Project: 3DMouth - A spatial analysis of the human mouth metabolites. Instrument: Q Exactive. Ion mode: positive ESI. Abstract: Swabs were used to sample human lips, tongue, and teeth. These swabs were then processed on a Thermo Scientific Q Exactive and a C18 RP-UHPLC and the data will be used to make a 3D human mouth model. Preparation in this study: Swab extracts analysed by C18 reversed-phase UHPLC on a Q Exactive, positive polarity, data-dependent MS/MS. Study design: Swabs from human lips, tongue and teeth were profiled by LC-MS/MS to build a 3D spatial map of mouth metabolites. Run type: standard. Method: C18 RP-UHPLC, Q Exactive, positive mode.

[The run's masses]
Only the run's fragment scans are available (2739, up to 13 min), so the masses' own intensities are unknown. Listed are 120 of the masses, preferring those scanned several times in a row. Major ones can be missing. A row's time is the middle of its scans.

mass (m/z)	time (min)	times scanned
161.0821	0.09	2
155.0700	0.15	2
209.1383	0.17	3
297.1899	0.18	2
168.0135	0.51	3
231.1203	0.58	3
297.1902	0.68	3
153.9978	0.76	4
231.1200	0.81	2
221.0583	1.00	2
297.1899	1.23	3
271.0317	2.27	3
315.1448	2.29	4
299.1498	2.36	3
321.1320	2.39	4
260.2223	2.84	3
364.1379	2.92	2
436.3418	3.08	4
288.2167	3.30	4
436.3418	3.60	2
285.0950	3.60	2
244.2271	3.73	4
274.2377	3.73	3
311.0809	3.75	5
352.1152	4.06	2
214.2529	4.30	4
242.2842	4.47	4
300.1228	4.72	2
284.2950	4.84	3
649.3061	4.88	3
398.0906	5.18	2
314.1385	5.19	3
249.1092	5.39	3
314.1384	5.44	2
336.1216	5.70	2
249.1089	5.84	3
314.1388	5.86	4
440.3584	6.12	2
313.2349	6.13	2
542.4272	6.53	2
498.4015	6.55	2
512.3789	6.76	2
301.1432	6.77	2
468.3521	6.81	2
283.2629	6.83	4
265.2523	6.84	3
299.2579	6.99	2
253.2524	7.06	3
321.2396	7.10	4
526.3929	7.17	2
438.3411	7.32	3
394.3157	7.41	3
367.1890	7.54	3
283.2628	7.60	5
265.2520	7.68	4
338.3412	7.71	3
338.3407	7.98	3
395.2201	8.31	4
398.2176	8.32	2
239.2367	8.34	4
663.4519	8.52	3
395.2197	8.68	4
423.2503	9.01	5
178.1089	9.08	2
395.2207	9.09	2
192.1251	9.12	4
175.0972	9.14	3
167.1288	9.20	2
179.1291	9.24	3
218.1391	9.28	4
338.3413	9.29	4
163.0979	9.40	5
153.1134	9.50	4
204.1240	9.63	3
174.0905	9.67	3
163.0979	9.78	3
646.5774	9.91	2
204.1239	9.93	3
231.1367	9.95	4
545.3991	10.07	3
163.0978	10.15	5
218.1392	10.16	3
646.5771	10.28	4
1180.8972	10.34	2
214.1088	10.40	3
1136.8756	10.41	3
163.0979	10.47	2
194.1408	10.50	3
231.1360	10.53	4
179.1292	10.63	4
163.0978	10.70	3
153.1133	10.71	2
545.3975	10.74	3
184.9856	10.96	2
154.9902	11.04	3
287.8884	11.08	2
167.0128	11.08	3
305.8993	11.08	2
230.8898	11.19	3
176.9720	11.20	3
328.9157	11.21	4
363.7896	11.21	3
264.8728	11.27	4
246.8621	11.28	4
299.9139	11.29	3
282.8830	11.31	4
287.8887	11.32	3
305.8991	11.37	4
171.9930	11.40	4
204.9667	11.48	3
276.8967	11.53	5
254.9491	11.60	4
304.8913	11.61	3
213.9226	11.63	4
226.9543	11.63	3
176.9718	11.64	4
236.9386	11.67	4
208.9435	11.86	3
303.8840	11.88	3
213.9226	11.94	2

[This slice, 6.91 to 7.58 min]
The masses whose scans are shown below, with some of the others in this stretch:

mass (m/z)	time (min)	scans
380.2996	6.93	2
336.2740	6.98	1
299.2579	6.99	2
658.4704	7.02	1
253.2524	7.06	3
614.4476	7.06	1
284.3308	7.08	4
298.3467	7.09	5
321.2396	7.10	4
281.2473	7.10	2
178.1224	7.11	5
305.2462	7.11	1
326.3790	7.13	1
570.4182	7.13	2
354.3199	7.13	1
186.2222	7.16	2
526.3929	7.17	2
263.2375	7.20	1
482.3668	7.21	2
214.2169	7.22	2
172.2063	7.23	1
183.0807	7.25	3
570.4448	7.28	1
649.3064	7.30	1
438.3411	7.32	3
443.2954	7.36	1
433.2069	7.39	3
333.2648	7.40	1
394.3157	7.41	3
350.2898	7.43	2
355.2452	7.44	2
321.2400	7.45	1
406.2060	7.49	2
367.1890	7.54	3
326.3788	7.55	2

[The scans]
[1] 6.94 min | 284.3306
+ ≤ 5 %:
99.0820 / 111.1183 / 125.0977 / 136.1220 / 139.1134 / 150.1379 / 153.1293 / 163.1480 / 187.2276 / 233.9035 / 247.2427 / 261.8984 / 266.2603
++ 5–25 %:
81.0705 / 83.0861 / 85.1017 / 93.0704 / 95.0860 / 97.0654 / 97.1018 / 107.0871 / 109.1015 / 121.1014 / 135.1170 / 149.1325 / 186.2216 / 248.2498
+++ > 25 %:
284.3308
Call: Low-mass fragments fit 85.1017 C6H13+, 83.0861 C6H11+. Ranked ion formulas (unconfirmed): C19H42N+, score 0.38.

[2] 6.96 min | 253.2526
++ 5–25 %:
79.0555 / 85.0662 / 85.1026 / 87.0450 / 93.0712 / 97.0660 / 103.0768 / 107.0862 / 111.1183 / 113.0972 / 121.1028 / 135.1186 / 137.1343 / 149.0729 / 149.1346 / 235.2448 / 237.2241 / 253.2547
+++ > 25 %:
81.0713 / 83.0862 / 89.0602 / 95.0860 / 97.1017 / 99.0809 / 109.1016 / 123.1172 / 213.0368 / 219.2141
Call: Composition C17H33O+; not identified further. A better scan would help confirm this. Estimated probability 0.95.
Annotated peaks: m/z 79.0555 C6H7+ | m/z 81.0713 C6H9+ | m/z 83.0862 C6H11+ | m/z 85.0662 C5H9O+ | m/z 85.1026 C6H13+ | m/z 93.0712 C7H9+ | m/z 95.0860 C7H11+ | m/z 97.0660 C6H9O+ | m/z 97.1017 C7H13+ | m/z 99.0809 C6H11O+ | m/z 107.0862 C8H11+ | m/z 109.1016 C8H13+ | m/z 111.1183 C8H15+ | m/z 113.0972 C7H13O+ | m/z 121.1028 C9H13+ | m/z 123.1172 C9H15+ | m/z 135.1186 C10H15+ | m/z 137.1343 C10H17+ | m/z 219.2141 C16H27+ | m/z 235.2448 C17H31+ loss of H2O | m/z 237.2241 C16H29O+ loss of CH4 | m/z 253.2547 precursor

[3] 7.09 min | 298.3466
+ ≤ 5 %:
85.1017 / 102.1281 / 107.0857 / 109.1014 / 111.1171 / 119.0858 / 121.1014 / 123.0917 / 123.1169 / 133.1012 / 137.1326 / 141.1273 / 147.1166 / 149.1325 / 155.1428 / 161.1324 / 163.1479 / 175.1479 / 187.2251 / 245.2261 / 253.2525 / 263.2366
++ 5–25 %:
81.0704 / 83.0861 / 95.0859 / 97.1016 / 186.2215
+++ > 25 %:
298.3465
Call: Composition C20H44N+; not identified further. Estimated probability 0.93. Likely class: Organonitrogen compounds. A better scan would help confirm this.
Annotated peaks: m/z 83.0861 C6H11+ | m/z 85.1017 C6H13+ | m/z 97.1016 C7H13+ | m/z 102.1281 C6H16N+ | m/z 111.1171 C8H15+ | m/z 186.2215 C12H28N+ | m/z 298.3465 precursor

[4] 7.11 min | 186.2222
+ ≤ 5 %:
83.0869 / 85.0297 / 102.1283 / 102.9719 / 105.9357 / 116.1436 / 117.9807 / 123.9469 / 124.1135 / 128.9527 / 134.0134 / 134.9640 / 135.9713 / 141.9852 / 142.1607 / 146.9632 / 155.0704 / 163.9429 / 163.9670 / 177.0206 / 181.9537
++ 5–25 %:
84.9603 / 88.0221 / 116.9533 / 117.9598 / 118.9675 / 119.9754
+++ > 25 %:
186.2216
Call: Tentative composition C12H28N+. A better scan would help confirm this.

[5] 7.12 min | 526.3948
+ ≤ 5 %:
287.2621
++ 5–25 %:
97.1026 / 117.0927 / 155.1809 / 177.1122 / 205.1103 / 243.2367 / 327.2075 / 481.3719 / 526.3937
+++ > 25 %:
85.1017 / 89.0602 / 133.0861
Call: C26H56NO9+; most likely C26H52O9 as [M+NH4]+. No structure assigned. Estimated probability 0.81. Likely class: Carboxylic acids and derivatives.
Annotated peaks: m/z 85.1017 C6H13+ | m/z 89.0602 C4H9O2+ | m/z 97.1026 C7H13+ | m/z 117.0927 C6H13O2+ | m/z 133.0861 C6H13O3+ | m/z 155.1809 C11H23+ | m/z 177.1122 C8H17O4+ | m/z 481.3719 C25H53O8+ loss of CH3NO | m/z 526.3937 precursor
Candidates for C26H52O9 [M+NH4]+, with the chance of each: CCCCCCCCCCCOCCOCCOCCOCCOCCOCCOCCOC=O (in silico) 0.14 | other 0.86

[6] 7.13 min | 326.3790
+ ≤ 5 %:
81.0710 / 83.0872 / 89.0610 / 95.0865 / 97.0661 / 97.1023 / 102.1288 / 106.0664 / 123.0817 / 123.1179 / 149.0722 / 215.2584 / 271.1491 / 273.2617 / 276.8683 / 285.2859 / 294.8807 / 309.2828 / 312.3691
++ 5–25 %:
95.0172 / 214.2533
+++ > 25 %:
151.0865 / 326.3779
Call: Composition C22H48N+; not identified further. A better scan would help confirm this.

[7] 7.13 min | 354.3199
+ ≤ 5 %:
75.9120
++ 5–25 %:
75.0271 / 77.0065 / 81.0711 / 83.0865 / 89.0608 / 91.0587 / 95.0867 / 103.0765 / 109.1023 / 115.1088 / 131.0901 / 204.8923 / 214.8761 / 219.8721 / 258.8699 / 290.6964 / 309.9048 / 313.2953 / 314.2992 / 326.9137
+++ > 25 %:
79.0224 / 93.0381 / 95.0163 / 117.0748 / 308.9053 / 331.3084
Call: Low-mass fragments fit 109.1023 C8H13+, 95.0867 C7H11+, 89.0608 C4H9O2+, 83.0865 C6H11+, 81.0711 C6H9+.

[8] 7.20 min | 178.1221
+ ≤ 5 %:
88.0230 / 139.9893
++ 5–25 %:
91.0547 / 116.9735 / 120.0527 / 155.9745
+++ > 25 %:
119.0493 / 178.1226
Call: Composition C11H16NO+; not identified further. A better scan would help confirm this. Estimated probability 0.97.
Annotated peaks: m/z 91.0547 C7H7+ loss of C4H9NO | m/z 119.0493 C8H7O+ loss of C3H9N | m/z 178.1226 precursor

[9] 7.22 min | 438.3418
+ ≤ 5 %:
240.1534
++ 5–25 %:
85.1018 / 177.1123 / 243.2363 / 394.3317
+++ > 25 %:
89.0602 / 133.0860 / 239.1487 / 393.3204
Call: Mass differences fit CH3NO to 393.3204. Low-mass fragments fit 89.0602 C4H9O2+, 85.1018 C6H13+. Commonly read as 89.0602 (polyethylene glycol unit), though other structures fit. Ranked ion formulas (unconfirmed): C22H48NO7+, score 0.38.

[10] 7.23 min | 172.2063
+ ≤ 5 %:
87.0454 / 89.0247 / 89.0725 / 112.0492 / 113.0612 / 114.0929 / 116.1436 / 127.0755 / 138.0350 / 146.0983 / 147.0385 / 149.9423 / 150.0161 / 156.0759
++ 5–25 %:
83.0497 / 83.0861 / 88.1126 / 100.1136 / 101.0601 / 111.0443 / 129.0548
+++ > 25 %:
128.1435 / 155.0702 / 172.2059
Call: Tentative composition C11H26N+. The call may need more than this one scan.

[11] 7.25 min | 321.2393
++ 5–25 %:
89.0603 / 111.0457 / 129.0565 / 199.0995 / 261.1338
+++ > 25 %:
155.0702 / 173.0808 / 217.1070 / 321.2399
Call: Tentative composition C18H34NaO3+. A better scan would help confirm this. Some main peaks are unassigned, so the spectrum may be mixed.

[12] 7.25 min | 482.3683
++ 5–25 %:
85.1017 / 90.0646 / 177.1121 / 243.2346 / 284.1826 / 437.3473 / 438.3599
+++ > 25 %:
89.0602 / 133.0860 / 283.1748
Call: C24H52NO8+; most likely C24H48O8 as [M+NH4]+. No structure assigned. Estimated probability 0.85. Likely class: Carboxylic acids and derivatives.
Annotated peaks: m/z 85.1017 C6H13+ | m/z 89.0602 C4H9O2+ | m/z 133.0860 C6H13O3+ | m/z 177.1121 C8H17O4+ | m/z 243.2346 C15H31O2+ | m/z 283.1748 C12H27O7+ | m/z 437.3473 C23H49O7+ loss of CH3NO

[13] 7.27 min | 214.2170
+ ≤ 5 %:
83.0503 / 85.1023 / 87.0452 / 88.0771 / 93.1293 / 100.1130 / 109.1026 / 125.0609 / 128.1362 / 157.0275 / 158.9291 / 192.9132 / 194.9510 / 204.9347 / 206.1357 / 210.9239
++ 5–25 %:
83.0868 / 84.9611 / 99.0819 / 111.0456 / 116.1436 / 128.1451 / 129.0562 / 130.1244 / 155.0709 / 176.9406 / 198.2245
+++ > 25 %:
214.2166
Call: Tentative composition C13H28NO+. The call may need more than this one scan. Estimated probability 0.57.
Annotated peaks: m/z 83.0503 C5H7O+ | m/z 83.0868 C6H11+ | m/z 85.1023 C6H13+ | m/z 88.0771 C4H10NO+ | m/z 99.0819 C6H11O+ | m/z 100.1130 C6H14N+ | m/z 109.1026 C8H13+ | m/z 116.1436 C7H18N+ loss of C6H10O | m/z 128.1451 C8H18N+ loss of C5H10O | m/z 130.1244 C7H16NO+ loss of C6H12 | m/z 214.2166 precursor

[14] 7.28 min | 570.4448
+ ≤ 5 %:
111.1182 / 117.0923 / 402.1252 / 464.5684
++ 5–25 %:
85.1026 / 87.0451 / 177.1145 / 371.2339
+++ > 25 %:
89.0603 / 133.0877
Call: Low-mass fragments fit 89.0603 C4H9O2+, 87.0451 C4H7O2+, 85.1026 C6H13+. Commonly read as 89.0603 (polyethylene glycol unit), though other structures fit.

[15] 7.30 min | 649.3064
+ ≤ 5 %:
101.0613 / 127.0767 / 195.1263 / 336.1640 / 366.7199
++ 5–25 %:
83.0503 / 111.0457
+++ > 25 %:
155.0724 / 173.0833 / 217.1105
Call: Tentative composition C30H49O15+. Estimated probability 0.66.
Annotated peaks: m/z 83.0503 C5H7O+ | m/z 101.0613 C5H9O2+ | m/z 111.0457 C6H7O2+ | m/z 127.0767 C7H11O2+ | m/z 155.0724 C8H11O3+ | m/z 173.0833 C8H13O4+ | m/z 217.1105 C10H17O5+
Candidates for C30H48O15 [M+H]+, with the chance of each: O=C1CCCCC(=O)OCCOCCOC(=O)CCCCC(=O)OCCOCCOC(=O)CCCCC(=O)OCCOCCO1 (in silico) 0.22 | other 0.78

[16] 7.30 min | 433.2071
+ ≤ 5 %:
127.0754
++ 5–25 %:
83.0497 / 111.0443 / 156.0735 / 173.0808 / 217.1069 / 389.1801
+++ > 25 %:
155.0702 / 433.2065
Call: [M+H]+ of C20H32O10; best candidate, uncertain: 1,4,7,14,17,20-hexaoxacyclohexacosane-8,13,21,26-tetrone, O=C1CCCCC(=O)OCCOCCOC(=O)CCCCC(=O)OCCOCCO1. Estimated probability 0.67. Likely class: Carboxylic acids and derivatives.
Annotated peaks: m/z 83.0497 C5H7O+ | m/z 111.0443 C6H7O2+ | m/z 127.0754 C7H11O2+ | m/z 155.0702 C8H11O3+ | m/z 173.0808 C8H13O4+ | m/z 217.1069 C10H17O5+ | m/z 389.1801 C18H29O9+ loss of C2H4O | m/z 433.2065 precursor
Candidates for C20H32O10 [M+H]+, with the chance of each: 1,4,7,14,17,20-hexaoxacyclohexacosane-8,13,21,26-tetrone, O=C1CCCCC(=O)OCCOCCOC(=O)CCCCC(=O)OCCOCCO1 0.67 | other 0.33

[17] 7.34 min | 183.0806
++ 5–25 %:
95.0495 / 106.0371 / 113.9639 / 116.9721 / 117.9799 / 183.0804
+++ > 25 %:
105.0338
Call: Likely Benzophenone, O=C(c1ccccc1)c1ccccc1 (C13H10O, [M+H]+). Estimated probability 0.78. Likely class: Benzene and substituted derivatives.
Annotated peaks: m/z 95.0495 C6H7O+ loss of C7H4 | m/z 105.0338 C7H5O+ benzoyl | m/z 183.0804 precursor
Candidates for C13H10O [M+H]+, with the chance of each: Benzophenone, O=C(c1ccccc1)c1ccccc1 0.78 | other 0.22

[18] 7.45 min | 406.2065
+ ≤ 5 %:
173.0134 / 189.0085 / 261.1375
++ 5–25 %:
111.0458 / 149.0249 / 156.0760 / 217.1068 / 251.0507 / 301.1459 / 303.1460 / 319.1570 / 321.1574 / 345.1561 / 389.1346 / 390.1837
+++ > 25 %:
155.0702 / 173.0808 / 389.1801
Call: [M+NH4]+ of C18H28O9; a weak lead is 1,4,7,14,17-pentaoxacyclotricosane-8,13,18,23-tetrone, O=C1CCCCC(=O)OCCOC(=O)CCCCC(=O)OCCOCCO1 or something close to it. Estimated probability 0.52. Likely class: Carboxylic acids and derivatives.
Annotated peaks: m/z 111.0458 C6H7O2+ | m/z 149.0249 C8H5O3+ | m/z 155.0702 C8H11O3+ | m/z 173.0808 C8H13O4+ | m/z 217.1068 C10H17O5+ | m/z 303.1460 C14H23O7+ | m/z 321.1574 C14H25O8+ loss of C4H7NO | m/z 345.1561 C16H25O8+ loss of C2H7NO | m/z 389.1801 C18H29O9+ loss of NH3
Candidates for C18H28O9 [M+NH4]+, with the chance of each: 1,4,7,14,17-pentaoxacyclotricosane-8,13,18,23-tetrone, O=C1CCCCC(=O)OCCOC(=O)CCCCC(=O)OCCOCCO1 0.37 | other 0.63

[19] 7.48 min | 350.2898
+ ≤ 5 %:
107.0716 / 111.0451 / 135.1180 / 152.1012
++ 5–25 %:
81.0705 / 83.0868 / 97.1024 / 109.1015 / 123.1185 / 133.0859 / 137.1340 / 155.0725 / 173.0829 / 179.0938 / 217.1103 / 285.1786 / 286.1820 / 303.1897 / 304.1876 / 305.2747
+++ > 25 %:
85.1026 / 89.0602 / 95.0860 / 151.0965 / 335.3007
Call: C18H40NO5+; most likely C18H36O5 as [M+NH4]+. No structure assigned. A better scan would help confirm this. Estimated probability 0.91.
Annotated peaks: m/z 81.0705 C6H9+ | m/z 83.0868 C6H11+ | m/z 85.1026 C6H13+ | m/z 95.0860 C7H11+ | m/z 97.1024 C7H13+ | m/z 107.0716 C4H11O3+ | m/z 109.1015 C8H13+ | m/z 111.0451 C6H7O2+ | m/z 123.1185 C9H15+ | m/z 135.1180 C10H15+ | m/z 137.1340 C10H17+ | m/z 151.0965 C6H15O4+ | m/z 155.0725 C8H11O3+ | m/z 173.0829 C8H13O4+ | m/z 179.0938 C7H15O5+
Candidates for C18H36O5 [M+NH4]+, with the chance of each: CCCCCCCCCCCOCCOCCOCCOC=O (in silico) 0.14 | other 0.86

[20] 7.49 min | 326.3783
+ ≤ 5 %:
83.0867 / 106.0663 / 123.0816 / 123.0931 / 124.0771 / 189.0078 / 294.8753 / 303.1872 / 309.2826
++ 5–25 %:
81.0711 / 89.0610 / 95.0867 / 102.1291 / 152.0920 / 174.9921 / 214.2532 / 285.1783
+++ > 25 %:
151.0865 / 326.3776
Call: Tentative composition C22H48N+. The call may need more than this one scan.

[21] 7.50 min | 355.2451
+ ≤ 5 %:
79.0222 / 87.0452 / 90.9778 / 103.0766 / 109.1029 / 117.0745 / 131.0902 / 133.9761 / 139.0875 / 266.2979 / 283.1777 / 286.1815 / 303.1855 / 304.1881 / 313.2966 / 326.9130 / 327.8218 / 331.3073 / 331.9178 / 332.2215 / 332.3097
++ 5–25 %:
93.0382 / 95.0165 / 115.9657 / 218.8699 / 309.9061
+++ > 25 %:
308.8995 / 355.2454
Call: Elutes with scan 19, and the two masses fit one molecule, C18H36O5, as [M+NH4]+ there and [M+Na]+ here. So this ion is probably C18H36NaO5+.

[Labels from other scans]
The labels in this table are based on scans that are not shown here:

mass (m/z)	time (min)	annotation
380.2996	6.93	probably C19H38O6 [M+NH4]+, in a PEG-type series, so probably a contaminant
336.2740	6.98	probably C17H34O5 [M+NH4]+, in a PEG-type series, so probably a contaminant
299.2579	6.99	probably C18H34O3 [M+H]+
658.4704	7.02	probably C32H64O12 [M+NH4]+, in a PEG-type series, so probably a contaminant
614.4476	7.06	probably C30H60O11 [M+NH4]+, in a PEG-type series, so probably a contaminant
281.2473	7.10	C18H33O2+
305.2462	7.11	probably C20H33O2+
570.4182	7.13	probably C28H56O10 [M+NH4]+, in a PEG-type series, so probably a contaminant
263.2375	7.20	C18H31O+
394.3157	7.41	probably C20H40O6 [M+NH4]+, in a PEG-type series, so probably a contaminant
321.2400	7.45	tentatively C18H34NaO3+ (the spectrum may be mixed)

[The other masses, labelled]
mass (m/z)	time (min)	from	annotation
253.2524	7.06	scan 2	probably C17H33O+
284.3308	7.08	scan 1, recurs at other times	unassigned (perhaps background, or a peak's tail)
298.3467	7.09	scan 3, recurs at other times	probably C20H44N+ (perhaps background, or a peak's tail)
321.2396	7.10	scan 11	tentatively C18H34NaO3+ (the spectrum may be mixed)
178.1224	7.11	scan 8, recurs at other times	probably C11H16NO+ (perhaps background, or a peak's tail)
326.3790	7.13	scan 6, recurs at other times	probably C22H48N+ (perhaps background, or a peak's tail)
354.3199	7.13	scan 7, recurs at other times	unassigned (perhaps background, or a peak's tail)
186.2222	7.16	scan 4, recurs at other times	tentatively C12H28N+ (perhaps background, or a peak's tail)
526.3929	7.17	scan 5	probably C26H52O9 [M+NH4]+, in a PEG-type series, so probably a contaminant
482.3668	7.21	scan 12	probably C24H48O8 [M+NH4]+, in a PEG-type series, so probably a contaminant
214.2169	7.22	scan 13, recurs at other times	tentatively C13H28NO+ (perhaps background, or a peak's tail)
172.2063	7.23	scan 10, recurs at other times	tentatively C11H26N+ (perhaps background, or a peak's tail)
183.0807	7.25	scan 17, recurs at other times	likely Benzophenone, C13H10O [M+H]+, usually a lab contaminant (perhaps background, or a peak's tail)
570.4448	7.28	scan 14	unassigned
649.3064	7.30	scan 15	tentatively C30H49O15+
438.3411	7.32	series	likely an ethoxylated polymer, one of a series 44.026 Da apart in neutral mass
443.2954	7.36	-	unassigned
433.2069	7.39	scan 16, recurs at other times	tentatively 1,4,7,14,17,20-hexaoxacyclohexacosane-8,13,21,26-tetrone, C20H32O10 [M+H]+, usually a lab contaminant (perhaps background, or a peak's tail)
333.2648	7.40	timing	probably [M+H]+ of the molecule that gives 350.2898 (C18H36O5), in a PEG-type series, so probably a contaminant
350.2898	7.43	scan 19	probably C18H36O5 [M+NH4]+, in a PEG-type series, so probably a contaminant
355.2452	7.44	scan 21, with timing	probably [M+Na]+ of the molecule that gives 350.2898 (C18H36O5), in a PEG-type series, so probably a contaminant
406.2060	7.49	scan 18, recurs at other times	tentatively 1,4,7,14,17-pentaoxacyclotricosane-8,13,18,23-tetrone or an isomer, C18H28O9 [M+NH4]+, usually a lab contaminant (perhaps background, or a peak's tail)
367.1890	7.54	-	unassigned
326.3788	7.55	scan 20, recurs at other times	tentatively C22H48N+ (perhaps background, or a peak's tail)

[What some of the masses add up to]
- At 7.43 min, 3 masses probably come from one molecule, C18H36O5, in a PEG-type series, so probably a contaminant: 350.2898 [M+NH4]+, 333.2648 [M+H]+ and 355.2452 [M+Na]+.